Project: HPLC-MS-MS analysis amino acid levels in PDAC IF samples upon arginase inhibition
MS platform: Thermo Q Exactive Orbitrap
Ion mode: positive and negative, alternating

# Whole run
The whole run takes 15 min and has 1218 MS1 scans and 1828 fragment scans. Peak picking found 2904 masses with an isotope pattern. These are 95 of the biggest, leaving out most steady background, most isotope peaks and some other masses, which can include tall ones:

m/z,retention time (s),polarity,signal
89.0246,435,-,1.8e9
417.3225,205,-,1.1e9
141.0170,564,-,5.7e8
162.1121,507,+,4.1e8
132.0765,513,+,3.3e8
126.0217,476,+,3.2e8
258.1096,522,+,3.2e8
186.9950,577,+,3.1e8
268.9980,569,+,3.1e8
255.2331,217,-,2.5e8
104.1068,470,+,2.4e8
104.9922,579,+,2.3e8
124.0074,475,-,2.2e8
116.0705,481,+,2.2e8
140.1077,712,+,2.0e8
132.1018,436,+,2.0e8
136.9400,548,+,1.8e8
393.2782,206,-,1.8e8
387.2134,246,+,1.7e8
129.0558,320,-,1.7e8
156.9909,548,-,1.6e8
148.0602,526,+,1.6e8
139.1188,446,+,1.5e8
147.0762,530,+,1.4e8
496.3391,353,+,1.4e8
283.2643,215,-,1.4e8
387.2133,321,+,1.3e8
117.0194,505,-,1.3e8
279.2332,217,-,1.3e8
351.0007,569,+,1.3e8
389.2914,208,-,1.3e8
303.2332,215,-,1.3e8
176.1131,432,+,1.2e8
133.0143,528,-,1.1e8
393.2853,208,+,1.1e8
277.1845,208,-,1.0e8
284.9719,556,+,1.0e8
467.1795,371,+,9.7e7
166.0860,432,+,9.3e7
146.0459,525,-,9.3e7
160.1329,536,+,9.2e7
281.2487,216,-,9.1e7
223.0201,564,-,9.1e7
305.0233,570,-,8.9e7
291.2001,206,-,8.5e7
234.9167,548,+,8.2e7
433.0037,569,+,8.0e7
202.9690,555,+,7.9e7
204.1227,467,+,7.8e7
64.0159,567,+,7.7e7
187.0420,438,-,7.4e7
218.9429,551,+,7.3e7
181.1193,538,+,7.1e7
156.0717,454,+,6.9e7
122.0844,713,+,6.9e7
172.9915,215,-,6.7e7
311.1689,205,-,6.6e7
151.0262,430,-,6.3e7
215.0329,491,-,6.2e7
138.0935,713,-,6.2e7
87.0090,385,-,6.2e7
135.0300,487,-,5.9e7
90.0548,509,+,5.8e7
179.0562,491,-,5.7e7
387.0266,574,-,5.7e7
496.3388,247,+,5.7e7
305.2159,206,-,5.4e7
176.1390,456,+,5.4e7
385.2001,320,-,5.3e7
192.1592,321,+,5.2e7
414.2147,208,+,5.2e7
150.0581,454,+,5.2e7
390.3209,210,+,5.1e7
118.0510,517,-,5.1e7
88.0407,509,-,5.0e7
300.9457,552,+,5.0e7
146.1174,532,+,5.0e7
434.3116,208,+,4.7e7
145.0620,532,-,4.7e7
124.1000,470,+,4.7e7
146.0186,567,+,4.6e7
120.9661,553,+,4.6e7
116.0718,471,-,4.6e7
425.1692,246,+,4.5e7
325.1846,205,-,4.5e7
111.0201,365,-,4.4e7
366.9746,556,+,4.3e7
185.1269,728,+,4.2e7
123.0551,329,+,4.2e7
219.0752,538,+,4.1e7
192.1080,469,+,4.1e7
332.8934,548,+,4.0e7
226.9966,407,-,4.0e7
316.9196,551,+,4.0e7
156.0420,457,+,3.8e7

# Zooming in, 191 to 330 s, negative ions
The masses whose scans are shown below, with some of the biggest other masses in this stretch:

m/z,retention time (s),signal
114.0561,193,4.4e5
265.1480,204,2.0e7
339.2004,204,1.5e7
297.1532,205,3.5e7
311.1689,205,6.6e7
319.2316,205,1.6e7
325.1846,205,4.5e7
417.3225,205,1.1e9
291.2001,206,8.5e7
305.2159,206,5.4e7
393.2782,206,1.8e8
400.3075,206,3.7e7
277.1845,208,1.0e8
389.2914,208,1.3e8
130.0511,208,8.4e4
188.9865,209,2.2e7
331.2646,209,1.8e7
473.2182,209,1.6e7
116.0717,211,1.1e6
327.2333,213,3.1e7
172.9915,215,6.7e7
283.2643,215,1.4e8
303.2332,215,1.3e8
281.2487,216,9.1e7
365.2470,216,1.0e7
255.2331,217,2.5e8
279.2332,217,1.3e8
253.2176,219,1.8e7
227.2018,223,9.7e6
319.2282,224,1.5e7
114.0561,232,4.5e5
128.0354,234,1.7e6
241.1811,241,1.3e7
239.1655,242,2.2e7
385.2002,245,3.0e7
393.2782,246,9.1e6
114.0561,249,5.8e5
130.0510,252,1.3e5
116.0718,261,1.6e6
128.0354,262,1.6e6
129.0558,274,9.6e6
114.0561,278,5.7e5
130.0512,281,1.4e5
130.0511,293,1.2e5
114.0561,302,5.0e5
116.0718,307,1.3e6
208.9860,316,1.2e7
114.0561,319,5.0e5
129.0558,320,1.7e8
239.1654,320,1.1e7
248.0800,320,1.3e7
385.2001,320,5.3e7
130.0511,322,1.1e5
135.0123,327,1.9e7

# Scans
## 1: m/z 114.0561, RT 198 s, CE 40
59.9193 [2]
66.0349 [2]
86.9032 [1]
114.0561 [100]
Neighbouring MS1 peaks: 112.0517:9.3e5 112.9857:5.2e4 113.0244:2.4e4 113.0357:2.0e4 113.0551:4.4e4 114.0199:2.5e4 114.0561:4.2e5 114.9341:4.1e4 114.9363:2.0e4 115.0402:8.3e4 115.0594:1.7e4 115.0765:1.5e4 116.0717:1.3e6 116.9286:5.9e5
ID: Ion formula C5H8NO2-; adduct and structure open. This scan alone may not settle the call.

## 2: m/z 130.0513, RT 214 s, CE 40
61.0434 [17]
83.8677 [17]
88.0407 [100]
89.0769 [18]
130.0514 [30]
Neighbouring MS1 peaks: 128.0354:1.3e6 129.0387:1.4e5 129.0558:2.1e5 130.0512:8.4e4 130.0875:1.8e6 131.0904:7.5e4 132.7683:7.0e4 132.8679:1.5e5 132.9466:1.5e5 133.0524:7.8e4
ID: Ion formula C5H8NO3-; adduct and structure open. This scan alone may not settle the call. The spectrum may be mixed.
Annotated peaks: 88.0407 = C3H6NO2- (C2H2O lost); 130.0514 = C5H8NO3- precursor

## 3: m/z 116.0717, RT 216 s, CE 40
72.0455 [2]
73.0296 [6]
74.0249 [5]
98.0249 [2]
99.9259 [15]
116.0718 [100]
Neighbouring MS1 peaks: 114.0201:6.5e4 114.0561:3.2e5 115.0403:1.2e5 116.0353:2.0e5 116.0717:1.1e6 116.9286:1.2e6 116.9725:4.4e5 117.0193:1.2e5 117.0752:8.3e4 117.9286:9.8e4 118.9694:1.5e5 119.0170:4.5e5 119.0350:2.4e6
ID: Ion formula C5H10NO2-; adduct and structure open.

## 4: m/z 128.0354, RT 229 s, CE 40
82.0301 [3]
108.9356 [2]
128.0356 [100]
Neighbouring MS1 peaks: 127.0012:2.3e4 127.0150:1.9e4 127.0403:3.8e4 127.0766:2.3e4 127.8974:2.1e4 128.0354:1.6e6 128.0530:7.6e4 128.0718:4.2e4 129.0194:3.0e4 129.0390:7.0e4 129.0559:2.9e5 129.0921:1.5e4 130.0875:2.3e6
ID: Ion formula C5H6NO3-; adduct and structure open. This scan alone may not settle the call.
Annotated peaks: 82.0301 = C4H4NO- (CH2O2 lost); 128.0356 = C5H6NO3- precursor

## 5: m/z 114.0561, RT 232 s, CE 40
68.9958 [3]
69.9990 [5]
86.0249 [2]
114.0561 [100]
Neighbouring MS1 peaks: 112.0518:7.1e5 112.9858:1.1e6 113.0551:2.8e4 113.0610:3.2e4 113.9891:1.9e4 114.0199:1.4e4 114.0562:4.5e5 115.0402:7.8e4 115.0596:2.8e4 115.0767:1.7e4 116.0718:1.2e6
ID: Ion formula C5H8NO2-; adduct and structure open. This scan alone may not settle the call.

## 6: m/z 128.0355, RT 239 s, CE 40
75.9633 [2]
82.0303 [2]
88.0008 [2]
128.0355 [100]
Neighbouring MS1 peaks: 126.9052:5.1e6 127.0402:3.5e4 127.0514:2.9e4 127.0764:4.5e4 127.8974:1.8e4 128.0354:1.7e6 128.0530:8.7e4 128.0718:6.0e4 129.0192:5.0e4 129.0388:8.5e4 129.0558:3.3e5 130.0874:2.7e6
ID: Tentative composition C5H6NO3-.

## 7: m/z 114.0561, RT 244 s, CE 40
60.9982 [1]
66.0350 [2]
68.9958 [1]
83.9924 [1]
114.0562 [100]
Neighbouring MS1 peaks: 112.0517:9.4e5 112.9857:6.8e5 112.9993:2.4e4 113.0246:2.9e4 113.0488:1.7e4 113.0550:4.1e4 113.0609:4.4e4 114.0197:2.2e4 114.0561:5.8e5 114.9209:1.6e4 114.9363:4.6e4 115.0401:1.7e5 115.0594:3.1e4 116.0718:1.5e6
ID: Ion formula C5H8NO2-; adduct and structure open. This scan alone may not settle the call.

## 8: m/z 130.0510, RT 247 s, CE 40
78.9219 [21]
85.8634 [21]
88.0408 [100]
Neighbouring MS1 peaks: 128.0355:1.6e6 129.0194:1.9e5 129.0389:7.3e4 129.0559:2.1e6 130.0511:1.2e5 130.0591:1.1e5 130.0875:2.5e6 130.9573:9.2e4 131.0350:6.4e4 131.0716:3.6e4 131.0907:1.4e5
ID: Tentative composition C5H8NO3-. The spectrum may be mixed.
Annotated peaks: 88.0408 = C3H6NO2- (C2H2O lost)

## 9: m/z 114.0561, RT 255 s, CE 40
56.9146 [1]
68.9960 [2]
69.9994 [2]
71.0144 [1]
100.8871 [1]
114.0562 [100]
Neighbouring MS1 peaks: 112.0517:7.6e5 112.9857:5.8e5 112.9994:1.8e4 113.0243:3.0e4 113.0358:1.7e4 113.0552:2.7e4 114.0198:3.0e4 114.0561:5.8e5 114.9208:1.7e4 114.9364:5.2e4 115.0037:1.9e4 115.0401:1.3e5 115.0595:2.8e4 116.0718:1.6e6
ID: Ion formula C5H8NO2-; adduct and structure open. This scan alone may not settle the call.

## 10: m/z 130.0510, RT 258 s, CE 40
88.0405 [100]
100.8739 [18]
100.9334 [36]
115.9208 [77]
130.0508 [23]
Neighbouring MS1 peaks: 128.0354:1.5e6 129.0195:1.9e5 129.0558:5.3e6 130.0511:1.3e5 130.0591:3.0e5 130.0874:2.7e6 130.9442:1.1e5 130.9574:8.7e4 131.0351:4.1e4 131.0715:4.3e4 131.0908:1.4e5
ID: Ion formula C5H8NO3-; adduct and structure open. This scan alone may not settle the call. The spectrum may be mixed.

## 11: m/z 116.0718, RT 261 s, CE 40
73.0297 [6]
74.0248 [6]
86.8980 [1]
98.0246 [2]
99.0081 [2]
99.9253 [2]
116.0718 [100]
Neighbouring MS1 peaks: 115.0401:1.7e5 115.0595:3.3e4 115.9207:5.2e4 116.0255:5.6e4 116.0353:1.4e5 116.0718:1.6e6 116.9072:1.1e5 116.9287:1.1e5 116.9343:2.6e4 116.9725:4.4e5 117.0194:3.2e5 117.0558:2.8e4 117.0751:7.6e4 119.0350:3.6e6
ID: Ion formula C5H10NO2-; adduct and structure open. Likely class: Carboxylic acids and derivatives. This scan alone may not settle the call.
Annotated peaks: 73.0297 = C3H5O2- (C2H5N lost); 74.0248 = C2H4NO2- (C3H6 lost); 116.0718 = C5H10NO2- precursor

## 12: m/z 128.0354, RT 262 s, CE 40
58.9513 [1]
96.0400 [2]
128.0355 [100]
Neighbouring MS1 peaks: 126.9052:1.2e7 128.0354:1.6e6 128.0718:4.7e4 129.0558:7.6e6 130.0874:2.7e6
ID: Tentative composition C5H6NO3-. This scan alone may not settle the call.

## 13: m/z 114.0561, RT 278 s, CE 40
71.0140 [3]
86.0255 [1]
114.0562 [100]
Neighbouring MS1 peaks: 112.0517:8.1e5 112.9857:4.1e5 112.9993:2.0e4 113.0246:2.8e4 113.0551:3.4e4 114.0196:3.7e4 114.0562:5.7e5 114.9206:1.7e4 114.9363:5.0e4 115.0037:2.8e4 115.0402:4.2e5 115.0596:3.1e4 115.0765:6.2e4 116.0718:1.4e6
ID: Ion C5H8NO2-, likely [M-H]- of C5H9NO2; structure open. Likely class: Carboxylic acids and derivatives. This scan alone may not settle the call.
Annotated peaks: 71.0140 = C3H3O2- (C2H5N lost); 86.0255 = C3H4NO2- (C2H4 lost); 114.0562 = C5H8NO2- precursor
Ranked candidates for C5H9NO2 [M-H]-: 4-methylazetidine-2-carboxylic acid, CC1CC(C(=O)O)N1: 0.09; Allylglycine, C=CCC(N)C(=O)O: 0.05; Proline, O=C(O)C1CCCN1: 0.04; not listed: 0.82

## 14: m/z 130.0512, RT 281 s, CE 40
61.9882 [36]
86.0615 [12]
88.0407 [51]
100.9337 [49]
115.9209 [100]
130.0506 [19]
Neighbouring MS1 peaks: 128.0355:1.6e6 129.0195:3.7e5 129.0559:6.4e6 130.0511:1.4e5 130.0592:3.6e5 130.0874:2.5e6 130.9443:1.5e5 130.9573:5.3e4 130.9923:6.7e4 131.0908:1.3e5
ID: Tentative composition C5H8NO3-. The spectrum may be mixed.

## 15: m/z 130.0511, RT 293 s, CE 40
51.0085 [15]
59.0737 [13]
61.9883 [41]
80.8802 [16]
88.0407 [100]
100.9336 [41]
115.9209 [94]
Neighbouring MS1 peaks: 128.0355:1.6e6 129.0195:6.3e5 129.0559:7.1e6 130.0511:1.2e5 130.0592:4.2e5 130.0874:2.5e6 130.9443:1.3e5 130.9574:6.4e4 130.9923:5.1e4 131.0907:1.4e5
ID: Tentative composition C5H8NO3-. The spectrum may be mixed.

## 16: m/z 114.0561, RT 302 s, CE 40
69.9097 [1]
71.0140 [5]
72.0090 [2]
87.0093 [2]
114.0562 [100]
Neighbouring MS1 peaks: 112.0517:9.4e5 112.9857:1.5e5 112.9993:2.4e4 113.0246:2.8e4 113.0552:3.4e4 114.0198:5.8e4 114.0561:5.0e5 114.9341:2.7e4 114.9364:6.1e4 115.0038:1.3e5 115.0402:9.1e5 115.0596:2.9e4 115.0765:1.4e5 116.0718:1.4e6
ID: Tentative composition C5H8NO2-.
Annotated peaks: 71.0140 = C3H3O2- (C2H5N lost); 72.0090 = C2H2NO2- (C3H6 lost); 114.0562 = C5H8NO2- precursor

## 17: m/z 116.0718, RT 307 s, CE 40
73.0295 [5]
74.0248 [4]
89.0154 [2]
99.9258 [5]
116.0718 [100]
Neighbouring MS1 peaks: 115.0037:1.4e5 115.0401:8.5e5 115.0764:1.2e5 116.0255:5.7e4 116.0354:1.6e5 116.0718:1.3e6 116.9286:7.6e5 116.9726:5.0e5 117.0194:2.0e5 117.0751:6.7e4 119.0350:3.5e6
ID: Tentative composition C5H10NO2-. Likely class: Carboxylic acids and derivatives.
Annotated peaks: 73.0295 = C3H5O2- (C2H5N lost); 74.0248 = C2H4NO2- (C3H6 lost); 116.0718 = C5H10NO2- precursor

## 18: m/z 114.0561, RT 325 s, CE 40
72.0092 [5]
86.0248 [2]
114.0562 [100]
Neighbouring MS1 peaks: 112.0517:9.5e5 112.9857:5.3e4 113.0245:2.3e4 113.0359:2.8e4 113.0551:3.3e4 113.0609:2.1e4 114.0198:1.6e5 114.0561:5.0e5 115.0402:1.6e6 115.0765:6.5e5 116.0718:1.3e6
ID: Tentative composition C5H8NO2-. This scan alone may not settle the call.
Annotated peaks: 72.0092 = C2H2NO2- (C3H6 lost); 86.0248 = C3H4NO2- (C2H4 lost); 114.0562 = C5H8NO2- precursor

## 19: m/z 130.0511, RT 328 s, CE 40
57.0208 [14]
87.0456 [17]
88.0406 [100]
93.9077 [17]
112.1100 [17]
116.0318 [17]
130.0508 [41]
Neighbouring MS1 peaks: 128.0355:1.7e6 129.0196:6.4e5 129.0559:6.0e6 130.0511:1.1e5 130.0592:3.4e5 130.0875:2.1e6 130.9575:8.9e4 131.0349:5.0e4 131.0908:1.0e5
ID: Tentative composition C5H8NO3-. The spectrum may be mixed.
Annotated peaks: 87.0456 = C4H7O2- (HNCO lost); 88.0406 = C3H6NO2- (C2H2O lost); 130.0508 = C5H8NO3- precursor

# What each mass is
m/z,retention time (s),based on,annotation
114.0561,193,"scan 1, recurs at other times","probably C5H8NO2- (perhaps background, or a peak's tail)"
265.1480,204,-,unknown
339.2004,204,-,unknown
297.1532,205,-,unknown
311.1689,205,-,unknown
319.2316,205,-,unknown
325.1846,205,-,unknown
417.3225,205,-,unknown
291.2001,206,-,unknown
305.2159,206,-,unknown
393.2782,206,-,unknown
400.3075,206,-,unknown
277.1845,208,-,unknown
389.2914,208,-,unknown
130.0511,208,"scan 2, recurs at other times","probably C5H8NO3- (the spectrum may be mixed) (perhaps background, or a peak's tail)"
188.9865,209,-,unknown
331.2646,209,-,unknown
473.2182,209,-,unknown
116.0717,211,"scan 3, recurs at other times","probably C5H10NO2- (perhaps background, or a peak's tail)"
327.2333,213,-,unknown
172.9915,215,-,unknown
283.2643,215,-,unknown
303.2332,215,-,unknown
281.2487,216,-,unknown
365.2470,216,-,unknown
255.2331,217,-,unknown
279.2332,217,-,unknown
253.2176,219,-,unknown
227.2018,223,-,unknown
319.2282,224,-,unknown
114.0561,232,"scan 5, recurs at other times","probably C5H8NO2- (perhaps background, or a peak's tail)"
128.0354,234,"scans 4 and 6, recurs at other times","probably C5H6NO3- (perhaps background, or a peak's tail)"
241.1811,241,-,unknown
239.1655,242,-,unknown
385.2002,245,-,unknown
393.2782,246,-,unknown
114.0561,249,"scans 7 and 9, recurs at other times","probably C5H8NO2- (perhaps background, or a peak's tail)"
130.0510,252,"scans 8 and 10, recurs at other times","tentatively C5H8NO3- (the spectrum may be mixed) (perhaps background, or a peak's tail)"
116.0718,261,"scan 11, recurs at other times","probably C5H10NO2- (perhaps background, or a peak's tail)"
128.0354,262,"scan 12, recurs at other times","tentatively C5H6NO3- (perhaps background, or a peak's tail)"
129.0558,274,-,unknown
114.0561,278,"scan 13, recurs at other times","probably C5H9NO2 [M-H]- (perhaps background, or a peak's tail)"
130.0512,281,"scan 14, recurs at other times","tentatively C5H8NO3- (the spectrum may be mixed) (perhaps background, or a peak's tail)"
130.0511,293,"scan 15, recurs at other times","tentatively C5H8NO3- (the spectrum may be mixed) (perhaps background, or a peak's tail)"
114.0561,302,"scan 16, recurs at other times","tentatively C5H8NO2- (perhaps background, or a peak's tail)"
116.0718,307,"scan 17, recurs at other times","tentatively C5H10NO2- (perhaps background, or a peak's tail)"
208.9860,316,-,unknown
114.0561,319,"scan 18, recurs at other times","tentatively C5H8NO2- (perhaps background, or a peak's tail)"
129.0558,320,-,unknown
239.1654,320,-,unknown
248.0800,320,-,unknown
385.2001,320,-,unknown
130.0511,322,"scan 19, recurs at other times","tentatively C5H8NO3- (the spectrum may be mixed) (perhaps background, or a peak's tail)"
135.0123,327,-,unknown